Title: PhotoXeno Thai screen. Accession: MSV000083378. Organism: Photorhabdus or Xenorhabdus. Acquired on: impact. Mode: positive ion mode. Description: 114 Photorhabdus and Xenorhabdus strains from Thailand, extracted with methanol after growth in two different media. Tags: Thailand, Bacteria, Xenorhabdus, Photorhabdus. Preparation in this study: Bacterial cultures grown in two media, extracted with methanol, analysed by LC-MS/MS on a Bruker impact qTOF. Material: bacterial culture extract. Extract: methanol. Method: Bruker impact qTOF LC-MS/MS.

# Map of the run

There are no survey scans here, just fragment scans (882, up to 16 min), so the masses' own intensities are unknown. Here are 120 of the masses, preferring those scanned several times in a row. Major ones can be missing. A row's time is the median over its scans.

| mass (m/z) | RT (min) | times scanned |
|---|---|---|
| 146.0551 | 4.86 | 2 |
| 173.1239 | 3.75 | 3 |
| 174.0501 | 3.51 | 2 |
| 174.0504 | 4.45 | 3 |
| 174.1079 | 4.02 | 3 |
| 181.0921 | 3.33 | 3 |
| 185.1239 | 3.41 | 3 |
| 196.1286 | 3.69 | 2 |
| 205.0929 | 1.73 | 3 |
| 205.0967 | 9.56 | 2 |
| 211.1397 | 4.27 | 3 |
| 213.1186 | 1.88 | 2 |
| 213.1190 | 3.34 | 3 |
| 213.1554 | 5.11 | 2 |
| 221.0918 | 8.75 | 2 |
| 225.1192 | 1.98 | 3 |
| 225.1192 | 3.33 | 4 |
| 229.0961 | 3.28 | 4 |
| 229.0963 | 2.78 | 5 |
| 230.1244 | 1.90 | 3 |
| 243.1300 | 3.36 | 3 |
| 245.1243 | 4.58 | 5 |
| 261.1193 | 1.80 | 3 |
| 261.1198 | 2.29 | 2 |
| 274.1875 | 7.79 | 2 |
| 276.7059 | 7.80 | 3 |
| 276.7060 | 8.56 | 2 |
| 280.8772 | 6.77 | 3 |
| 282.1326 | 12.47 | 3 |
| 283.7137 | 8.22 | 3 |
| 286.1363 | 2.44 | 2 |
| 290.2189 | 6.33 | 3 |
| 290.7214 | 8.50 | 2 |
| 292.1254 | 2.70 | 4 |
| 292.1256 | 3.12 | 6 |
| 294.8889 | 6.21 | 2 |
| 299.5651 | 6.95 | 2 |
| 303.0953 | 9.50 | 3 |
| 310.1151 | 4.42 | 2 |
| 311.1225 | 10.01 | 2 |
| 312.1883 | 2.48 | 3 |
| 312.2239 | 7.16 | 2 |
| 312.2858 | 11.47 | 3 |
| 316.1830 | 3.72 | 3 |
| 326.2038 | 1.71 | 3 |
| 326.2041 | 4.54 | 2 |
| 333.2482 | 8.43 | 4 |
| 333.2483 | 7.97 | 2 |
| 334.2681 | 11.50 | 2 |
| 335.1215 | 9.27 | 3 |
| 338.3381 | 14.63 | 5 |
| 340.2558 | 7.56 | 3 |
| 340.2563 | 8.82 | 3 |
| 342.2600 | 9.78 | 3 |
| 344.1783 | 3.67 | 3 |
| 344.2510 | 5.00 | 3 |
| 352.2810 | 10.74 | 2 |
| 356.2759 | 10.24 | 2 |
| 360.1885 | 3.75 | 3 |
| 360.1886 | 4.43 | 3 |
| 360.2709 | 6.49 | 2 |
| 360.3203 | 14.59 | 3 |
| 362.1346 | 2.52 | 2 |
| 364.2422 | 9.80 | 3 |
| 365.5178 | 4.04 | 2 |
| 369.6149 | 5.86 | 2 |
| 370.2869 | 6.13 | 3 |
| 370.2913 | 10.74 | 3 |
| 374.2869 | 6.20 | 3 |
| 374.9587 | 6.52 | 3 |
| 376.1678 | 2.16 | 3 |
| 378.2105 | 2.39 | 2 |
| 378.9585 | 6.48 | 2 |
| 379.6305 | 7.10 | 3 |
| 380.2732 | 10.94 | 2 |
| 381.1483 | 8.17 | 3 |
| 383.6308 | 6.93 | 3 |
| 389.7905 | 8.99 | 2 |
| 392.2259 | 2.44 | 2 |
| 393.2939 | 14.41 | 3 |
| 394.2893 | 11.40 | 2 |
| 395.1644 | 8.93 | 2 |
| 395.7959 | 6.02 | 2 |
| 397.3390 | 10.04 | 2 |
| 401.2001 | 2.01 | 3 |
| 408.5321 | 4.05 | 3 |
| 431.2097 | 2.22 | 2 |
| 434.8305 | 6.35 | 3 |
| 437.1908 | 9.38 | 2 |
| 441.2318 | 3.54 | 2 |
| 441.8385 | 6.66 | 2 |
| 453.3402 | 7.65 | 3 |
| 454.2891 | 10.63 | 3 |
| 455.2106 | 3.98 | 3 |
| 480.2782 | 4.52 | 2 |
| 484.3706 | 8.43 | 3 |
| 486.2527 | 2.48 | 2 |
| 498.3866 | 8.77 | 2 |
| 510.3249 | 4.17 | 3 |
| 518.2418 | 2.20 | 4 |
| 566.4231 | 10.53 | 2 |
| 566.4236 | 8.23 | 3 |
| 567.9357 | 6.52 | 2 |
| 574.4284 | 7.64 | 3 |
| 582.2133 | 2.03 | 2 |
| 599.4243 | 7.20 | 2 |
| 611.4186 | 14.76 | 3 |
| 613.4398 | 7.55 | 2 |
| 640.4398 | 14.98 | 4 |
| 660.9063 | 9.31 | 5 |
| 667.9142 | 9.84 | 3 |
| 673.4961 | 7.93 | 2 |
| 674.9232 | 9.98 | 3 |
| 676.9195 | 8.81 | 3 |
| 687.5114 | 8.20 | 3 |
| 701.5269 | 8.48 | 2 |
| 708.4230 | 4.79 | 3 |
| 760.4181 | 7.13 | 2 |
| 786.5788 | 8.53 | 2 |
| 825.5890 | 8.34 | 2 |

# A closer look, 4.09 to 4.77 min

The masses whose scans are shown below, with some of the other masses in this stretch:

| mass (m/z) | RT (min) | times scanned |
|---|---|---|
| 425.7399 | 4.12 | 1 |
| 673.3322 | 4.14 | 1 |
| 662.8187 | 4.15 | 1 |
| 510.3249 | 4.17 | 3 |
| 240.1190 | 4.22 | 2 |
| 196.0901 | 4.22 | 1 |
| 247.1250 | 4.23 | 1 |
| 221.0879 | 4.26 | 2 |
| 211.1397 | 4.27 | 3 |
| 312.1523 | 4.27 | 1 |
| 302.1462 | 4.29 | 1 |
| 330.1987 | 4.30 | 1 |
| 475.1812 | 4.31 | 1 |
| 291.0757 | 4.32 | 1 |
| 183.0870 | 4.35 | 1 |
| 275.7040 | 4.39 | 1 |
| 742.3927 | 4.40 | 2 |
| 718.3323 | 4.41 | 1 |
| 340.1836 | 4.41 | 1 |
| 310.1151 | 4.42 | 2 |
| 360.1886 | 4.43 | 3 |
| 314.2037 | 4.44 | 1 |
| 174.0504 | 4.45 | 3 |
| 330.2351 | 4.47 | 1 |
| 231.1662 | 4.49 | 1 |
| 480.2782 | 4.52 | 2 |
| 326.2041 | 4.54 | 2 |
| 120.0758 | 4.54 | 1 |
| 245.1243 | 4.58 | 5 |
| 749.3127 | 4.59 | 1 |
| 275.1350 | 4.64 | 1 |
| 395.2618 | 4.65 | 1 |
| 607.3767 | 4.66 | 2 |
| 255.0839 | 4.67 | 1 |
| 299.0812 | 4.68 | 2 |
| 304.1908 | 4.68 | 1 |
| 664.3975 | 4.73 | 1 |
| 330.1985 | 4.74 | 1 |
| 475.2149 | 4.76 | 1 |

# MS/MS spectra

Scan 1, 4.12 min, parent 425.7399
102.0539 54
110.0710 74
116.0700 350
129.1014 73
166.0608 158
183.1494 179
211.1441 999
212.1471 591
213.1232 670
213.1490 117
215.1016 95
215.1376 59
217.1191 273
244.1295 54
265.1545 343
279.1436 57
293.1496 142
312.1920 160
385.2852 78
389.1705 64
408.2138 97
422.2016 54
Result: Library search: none. No confident formula. Fragments with one fitting formula: 116.0700 C5H10NO2+, 102.0539 C4H8NO2+.

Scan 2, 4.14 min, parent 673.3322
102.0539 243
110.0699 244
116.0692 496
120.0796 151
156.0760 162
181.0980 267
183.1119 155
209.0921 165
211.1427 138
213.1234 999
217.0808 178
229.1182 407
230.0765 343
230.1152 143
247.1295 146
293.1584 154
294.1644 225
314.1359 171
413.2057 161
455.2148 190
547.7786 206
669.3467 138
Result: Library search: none. No confident formula. Fragments with one fitting formula: 116.0692 C5H10NO2+, 102.0539 C4H8NO2+.

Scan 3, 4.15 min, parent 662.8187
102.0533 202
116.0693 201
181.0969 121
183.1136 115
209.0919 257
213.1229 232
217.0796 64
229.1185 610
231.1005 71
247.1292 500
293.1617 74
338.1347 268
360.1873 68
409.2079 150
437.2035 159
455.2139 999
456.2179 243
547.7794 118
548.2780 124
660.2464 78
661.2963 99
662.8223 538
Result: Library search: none. No confident formula. Fragments with one fitting formula: 116.0693 C5H10NO2+, 102.0533 C4H8NO2+.

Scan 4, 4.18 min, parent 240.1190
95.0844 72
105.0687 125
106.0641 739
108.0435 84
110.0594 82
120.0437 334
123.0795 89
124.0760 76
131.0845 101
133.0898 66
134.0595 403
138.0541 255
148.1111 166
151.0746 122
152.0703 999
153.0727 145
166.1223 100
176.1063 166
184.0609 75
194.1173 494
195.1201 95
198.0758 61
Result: C12H18NO4+; most likely C12H17NO4 as [M+H]+. No structure assigned. A better scan would help confirm this. Confidence 0.83.
Fragment ions: 198.0758 = C9H12NO4+; 194.1173 = C11H16NO2+; 184.0609 = C8H10NO4+; 176.1063 = C11H14NO+; 166.1223 = C10H16NO+; 152.0703 = C8H10NO2+; 151.0746 = C9H11O2+; 148.1111 = C10H14N+; 138.0541 = C7H8NO2+; 134.0595 = C8H8NO+; 131.0845 = C10H11+; 124.0760 = C7H10NO+; 123.0795 = C8H11O+; 120.0437 = C7H6NO+; 110.0594 = C6H8NO+; 108.0435 = C6H6NO+; 106.0641 = C7H8N+; 105.0687 = C8H9+; 95.0844 = C7H11+
Ranked candidates for C12H17NO4 [M+H]+: CC1=C(C(=O)O)C(C(C)C)C(C(=O)O)=C(C)N1, p=0.13; CCCC1C(C(=O)O)=C(C)NC(C)=C1C(=O)O, p=0.08; something else, p=0.79

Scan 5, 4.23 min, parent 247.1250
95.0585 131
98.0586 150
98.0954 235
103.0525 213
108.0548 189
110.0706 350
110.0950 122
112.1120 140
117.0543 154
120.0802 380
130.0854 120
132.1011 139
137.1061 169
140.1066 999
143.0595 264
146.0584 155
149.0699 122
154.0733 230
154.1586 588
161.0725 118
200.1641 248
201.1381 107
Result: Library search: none. No confident formula. Fragments with one fitting formula: 112.1120 C7H14N+, 98.0954 C6H12N+.

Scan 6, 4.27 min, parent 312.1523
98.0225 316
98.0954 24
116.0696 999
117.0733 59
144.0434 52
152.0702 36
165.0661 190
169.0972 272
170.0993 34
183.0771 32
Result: C14H22N3O5+; most likely C14H21N3O5 as [M+H]+. No structure assigned. Confidence 0.75. Class: Carboxylic acids and derivatives.
Fragment ions: 169.0972 = C8H13N2O2+; 165.0661 = C8H9N2O2+; 144.0434 = C9H6NO+; 116.0696 = C5H10NO2+; 98.0225 = C4H4NO2+

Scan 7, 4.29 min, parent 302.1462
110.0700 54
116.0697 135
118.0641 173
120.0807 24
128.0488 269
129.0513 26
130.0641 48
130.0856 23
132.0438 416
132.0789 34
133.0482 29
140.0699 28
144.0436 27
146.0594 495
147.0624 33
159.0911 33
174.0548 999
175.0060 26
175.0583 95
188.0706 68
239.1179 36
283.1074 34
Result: Tentatively trp-pro, NC(Cc1c[nH]c2ccccc12)C(=O)N1CCCC1C(=O)O or a related isomer (C16H19N3O3, [M+H]+). A better scan would help confirm this. Confidence 0.61.
Fragment ions: 188.0706 = C11H10NO2+; 174.0548 = C10H8NO2+; 146.0594 = C9H8NO+; 132.0438 = C8H6NO+; 130.0641 = C9H8N+; 128.0488 = C9H6N+; 118.0641 = C8H8N+; 116.0697 = C5H10NO2+; 110.0700 = C5H8N3+

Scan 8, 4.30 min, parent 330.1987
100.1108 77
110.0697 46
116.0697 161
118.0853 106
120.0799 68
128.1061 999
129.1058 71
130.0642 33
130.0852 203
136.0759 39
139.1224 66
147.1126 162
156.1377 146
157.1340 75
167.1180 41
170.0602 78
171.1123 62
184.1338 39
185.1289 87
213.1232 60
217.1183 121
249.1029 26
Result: Ion formula probably C15H28N3O5+. Confidence 0.56.
Fragment ions: 217.1183 = C9H17N2O4+; 213.1232 = C10H17N2O3+; 185.1289 = C9H17N2O2+; 171.1123 = C8H15N2O2+; 170.0602 = C11H8NO+; 167.1180 = C9H15N2O+; 157.1340 = C8H17N2O+; 156.1377 = C9H18NO+; 147.1126 = C6H15N2O2+; 139.1224 = C8H15N2+; 130.0852 = C6H12NO2+; 128.1061 = C7H14NO+; 120.0799 = C8H10N+; 118.0853 = C5H12NO2+; 116.0697 = C5H10NO2+; 110.0697 = C5H8N3+; 100.1108 = C6H14N+

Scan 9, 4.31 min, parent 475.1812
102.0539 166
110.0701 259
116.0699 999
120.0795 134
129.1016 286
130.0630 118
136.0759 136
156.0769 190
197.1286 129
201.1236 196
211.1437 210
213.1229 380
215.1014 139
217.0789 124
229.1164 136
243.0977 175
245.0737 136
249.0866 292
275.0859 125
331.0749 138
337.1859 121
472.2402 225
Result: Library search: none. No confident formula. Fragments with one fitting formula: 116.0699 C5H10NO2+, 102.0539 C4H8NO2+.

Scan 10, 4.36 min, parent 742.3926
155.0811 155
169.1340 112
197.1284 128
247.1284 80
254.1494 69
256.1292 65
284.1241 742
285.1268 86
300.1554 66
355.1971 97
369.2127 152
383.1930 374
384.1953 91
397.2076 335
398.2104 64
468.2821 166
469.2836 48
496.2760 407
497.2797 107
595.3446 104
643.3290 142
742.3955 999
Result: Tentatively CCC(C)C(NC(=O)C(CCC(=O)O)NC(=O)CNC(=O)C1CCCN1C(=O)C(N)C(C)C)C(=O)NC(C(=O)NC(CCC(=O)O)C(=O)O)C(C)C or a related isomer (C33H55N7O12, [M+H]+). Confidence 0.53.
Fragment ions: 742.3955 = C33H56N7O12+ precursor; 643.3290 = C28H47N6O11+; 197.1284 = C10H17N2O2+; 169.1340 = C9H17N2O+; 155.0811 = C7H11N2O2+

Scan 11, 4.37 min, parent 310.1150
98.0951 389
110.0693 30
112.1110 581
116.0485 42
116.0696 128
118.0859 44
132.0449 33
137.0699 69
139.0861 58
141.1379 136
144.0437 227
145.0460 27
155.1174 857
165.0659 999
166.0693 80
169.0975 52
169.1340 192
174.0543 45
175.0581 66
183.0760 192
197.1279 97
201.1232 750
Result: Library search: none. No confident formula. Fragments with one fitting formula: 141.1379 C8H17N2+, 116.0696 C5H10NO2+, 112.1110 C7H14N+, 98.0951 C6H12N+.

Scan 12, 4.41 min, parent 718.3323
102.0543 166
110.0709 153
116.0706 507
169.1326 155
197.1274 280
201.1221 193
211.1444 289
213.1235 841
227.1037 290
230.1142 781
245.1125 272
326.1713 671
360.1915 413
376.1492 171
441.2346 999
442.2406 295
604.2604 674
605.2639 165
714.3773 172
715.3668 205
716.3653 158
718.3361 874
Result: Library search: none. No confident formula. Fragments with one fitting formula: 116.0706 C5H10NO2+, 102.0543 C4H8NO2+.

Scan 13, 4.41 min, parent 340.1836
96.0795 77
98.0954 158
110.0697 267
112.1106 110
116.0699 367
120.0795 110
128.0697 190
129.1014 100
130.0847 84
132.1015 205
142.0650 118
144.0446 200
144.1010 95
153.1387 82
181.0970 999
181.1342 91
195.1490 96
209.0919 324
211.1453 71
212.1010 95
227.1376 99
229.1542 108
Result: C16H26N3O5+; most likely C16H25N3O5 as [M+H]+. No structure assigned. A better scan would help confirm this. Confidence 0.86.
Fragment ions: 229.1542 = C11H21N2O3+; 227.1376 = C11H19N2O3+; 212.1010 = C9H14N3O3+; 211.1453 = C11H19N2O2+; 209.0919 = C10H13N2O3+; 195.1490 = C11H19N2O+; 181.1342 = C10H17N2O+; 181.0970 = C9H13N2O2+; 153.1387 = C9H17N2+; 144.1010 = C7H14NO2+; 144.0446 = C9H6NO+; 142.0650 = C10H8N+; 132.1015 = C6H14NO2+; 130.0847 = C6H12NO2+; 128.0697 = C6H10NO2+; 120.0795 = C8H10N+; 116.0699 = C5H10NO2+; 112.1106 = C7H14N+; 110.0697 = C5H8N3+; 98.0954 = C6H12N+; 96.0795 = C6H10N+

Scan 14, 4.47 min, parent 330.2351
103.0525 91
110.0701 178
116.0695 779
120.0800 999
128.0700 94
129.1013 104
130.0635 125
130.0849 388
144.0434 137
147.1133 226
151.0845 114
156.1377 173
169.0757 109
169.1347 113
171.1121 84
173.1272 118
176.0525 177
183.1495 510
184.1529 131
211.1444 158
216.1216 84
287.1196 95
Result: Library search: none. Formula candidates: C16H32N3O4+, score 0.10. Fragments with one fitting formula: 116.0695 C5H10NO2+.

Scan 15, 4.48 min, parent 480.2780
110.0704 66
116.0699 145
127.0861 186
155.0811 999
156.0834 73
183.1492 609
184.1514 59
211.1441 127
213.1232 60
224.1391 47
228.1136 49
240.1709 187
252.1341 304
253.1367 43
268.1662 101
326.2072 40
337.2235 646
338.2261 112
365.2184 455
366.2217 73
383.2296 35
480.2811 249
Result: Tentatively CCC(C)C(NC(=O)C1CCCN1C(=O)CNC(=O)C1CCCN1)C(=O)N1CCCC1C(=O)O or a related isomer (C23H37N5O6, [M+H]+). Confidence 0.56.
Fragment ions: 480.2811 = C23H38N5O6+ precursor; 365.2184 = C18H29N4O4+; 228.1136 = C13H14N3O+; 224.1391 = C11H18N3O2+; 213.1232 = C10H17N2O3+; 211.1441 = C11H19N2O2+; 183.1492 = C10H19N2O+; 155.0811 = C7H11N2O2+; 127.0861 = C6H11N2O+; 116.0699 = C5H10NO2+; 110.0704 = C5H8N3+

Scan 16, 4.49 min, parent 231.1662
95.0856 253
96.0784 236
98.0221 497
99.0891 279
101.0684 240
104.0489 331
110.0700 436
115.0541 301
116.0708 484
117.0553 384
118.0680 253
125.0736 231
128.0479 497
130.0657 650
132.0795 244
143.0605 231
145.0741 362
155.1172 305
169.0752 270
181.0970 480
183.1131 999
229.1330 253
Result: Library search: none. Formula candidates: C11H23N2O3+, score 0.10.

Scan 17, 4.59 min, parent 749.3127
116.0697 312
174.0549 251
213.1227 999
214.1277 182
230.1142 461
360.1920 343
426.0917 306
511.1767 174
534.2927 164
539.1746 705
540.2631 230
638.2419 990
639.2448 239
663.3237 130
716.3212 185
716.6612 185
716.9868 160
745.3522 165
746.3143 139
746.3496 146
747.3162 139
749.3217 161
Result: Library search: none. No confident formula. Fragments with one fitting formula: 116.0697 C5H10NO2+.

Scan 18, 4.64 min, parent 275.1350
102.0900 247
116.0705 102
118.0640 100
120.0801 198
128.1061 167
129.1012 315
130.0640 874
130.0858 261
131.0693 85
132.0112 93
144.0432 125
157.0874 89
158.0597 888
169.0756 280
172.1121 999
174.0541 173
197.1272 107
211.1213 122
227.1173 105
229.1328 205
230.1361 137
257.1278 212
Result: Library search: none. Formula candidates: C15H19N2O3+, score 0.49. Mass differences fit CH2O2 + H2O to 211.1213. Fragments with one fitting formula: 116.0705 C5H10NO2+.

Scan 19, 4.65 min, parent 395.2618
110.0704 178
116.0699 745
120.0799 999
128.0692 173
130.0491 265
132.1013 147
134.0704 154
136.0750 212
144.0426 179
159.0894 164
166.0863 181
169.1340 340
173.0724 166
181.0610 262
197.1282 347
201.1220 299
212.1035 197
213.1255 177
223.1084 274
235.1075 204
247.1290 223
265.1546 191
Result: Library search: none. Formula candidates: C20H35N4O4+, score 0.11. Fragments with one fitting formula: 116.0699 C5H10NO2+.

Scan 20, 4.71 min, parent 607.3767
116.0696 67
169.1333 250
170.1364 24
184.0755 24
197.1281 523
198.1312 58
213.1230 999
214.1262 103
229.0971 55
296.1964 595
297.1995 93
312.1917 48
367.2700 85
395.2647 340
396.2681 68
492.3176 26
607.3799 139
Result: Tentatively CC(C)C(NC(=O)C1CCCN1)C(=O)NC(C(=O)NC(C(=O)N1CCCC1C(=O)N1CCCC1C(=O)O)C(C)C)C(C)C or a related isomer (C30H50N6O7, [M+H]+). Confidence 0.65. Class: Polypeptides.
Fragment ions: 607.3799 = C30H51N6O7+ precursor; 229.0971 = C13H13N2O2+; 213.1230 = C10H17N2O3+; 197.1281 = C10H17N2O2+; 169.1333 = C9H17N2O+; 116.0696 = C5H10NO2+

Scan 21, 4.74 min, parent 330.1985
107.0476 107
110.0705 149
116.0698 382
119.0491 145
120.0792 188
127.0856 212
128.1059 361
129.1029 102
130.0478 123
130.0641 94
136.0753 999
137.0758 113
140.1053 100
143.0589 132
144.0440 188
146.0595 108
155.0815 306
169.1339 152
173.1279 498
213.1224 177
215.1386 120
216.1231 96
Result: Ion formula probably C15H28N3O5+. A better scan would help confirm this. Confidence 0.63.
Fragment ions: 216.1231 = C10H18NO4+; 215.1386 = C10H19N2O3+; 213.1224 = C10H17N2O3+; 173.1279 = C8H17N2O2+; 169.1339 = C9H17N2O+; 155.0815 = C7H11N2O2+; 146.0595 = C9H8NO+; 144.0440 = C9H6NO+; 143.0589 = C9H7N2+; 140.1053 = C8H14NO+; 136.0753 = C8H10NO+; 130.0641 = C9H8N+; 130.0478 = C5H8NO3+; 128.1059 = C7H14NO+; 127.0856 = C6H11N2O+; 120.0792 = C8H10N+; 119.0491 = C8H7O+; 116.0698 = C5H10NO2+; 110.0705 = C5H8N3+; 107.0476 = C7H7O+

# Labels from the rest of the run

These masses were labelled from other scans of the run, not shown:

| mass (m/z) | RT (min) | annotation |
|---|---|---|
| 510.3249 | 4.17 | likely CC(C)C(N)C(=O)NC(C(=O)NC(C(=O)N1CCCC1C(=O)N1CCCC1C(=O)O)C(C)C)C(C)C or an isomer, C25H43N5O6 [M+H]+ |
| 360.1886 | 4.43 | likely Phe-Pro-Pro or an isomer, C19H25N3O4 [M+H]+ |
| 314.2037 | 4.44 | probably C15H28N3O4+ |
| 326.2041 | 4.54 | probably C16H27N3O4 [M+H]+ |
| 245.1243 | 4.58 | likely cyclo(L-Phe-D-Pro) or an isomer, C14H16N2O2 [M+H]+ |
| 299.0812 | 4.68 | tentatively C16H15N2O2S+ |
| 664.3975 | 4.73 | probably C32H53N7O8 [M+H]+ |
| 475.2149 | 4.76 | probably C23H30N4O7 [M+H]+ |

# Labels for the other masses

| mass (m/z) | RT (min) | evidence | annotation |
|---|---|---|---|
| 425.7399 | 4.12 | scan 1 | unknown |
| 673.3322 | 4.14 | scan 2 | unknown |
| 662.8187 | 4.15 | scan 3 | unknown |
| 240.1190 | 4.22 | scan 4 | probably C12H17NO4 [M+H]+ |
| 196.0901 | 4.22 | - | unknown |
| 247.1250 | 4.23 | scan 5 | unknown |
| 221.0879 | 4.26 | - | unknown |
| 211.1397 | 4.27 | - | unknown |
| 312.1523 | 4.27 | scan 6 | probably C14H21N3O5 [M+H]+ |
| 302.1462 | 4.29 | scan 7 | tentatively trp-pro or an isomer, C16H19N3O3 [M+H]+ |
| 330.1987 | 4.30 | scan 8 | tentatively C15H28N3O5+ |
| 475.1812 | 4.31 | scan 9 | unknown |
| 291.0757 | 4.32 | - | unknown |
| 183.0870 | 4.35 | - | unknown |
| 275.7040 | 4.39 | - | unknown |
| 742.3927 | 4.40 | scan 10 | tentatively CCC(C)C(NC(=O)C(CCC(=O)O)NC(=O)CNC(=O)C1CCCN1C(=O)C(N)C(C)C)C(=O)NC(C(=O)NC(CCC(=O)O)C(=O)O)C(C)C or an isomer, C33H55N7O12 [M+H]+ |
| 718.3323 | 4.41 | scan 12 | unknown |
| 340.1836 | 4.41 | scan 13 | probably C16H25N3O5 [M+H]+ |
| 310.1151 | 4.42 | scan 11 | unknown |
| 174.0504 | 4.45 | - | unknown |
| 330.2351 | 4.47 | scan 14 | unknown |
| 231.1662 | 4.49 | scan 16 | unknown |
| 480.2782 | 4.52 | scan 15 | tentatively CCC(C)C(NC(=O)C1CCCN1C(=O)CNC(=O)C1CCCN1)C(=O)N1CCCC1C(=O)O or an isomer, C23H37N5O6 [M+H]+ |
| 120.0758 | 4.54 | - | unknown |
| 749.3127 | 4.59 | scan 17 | unknown |
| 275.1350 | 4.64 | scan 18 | unknown |
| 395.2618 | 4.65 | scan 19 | unknown |
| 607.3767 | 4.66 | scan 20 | tentatively CC(C)C(NC(=O)C1CCCN1)C(=O)NC(C(=O)NC(C(=O)N1CCCC1C(=O)N1CCCC1C(=O)O)C(C)C)C(C)C or an isomer, C30H50N6O7 [M+H]+ |
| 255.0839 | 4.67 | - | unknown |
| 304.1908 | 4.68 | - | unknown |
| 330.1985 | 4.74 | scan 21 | tentatively C15H28N3O5+ |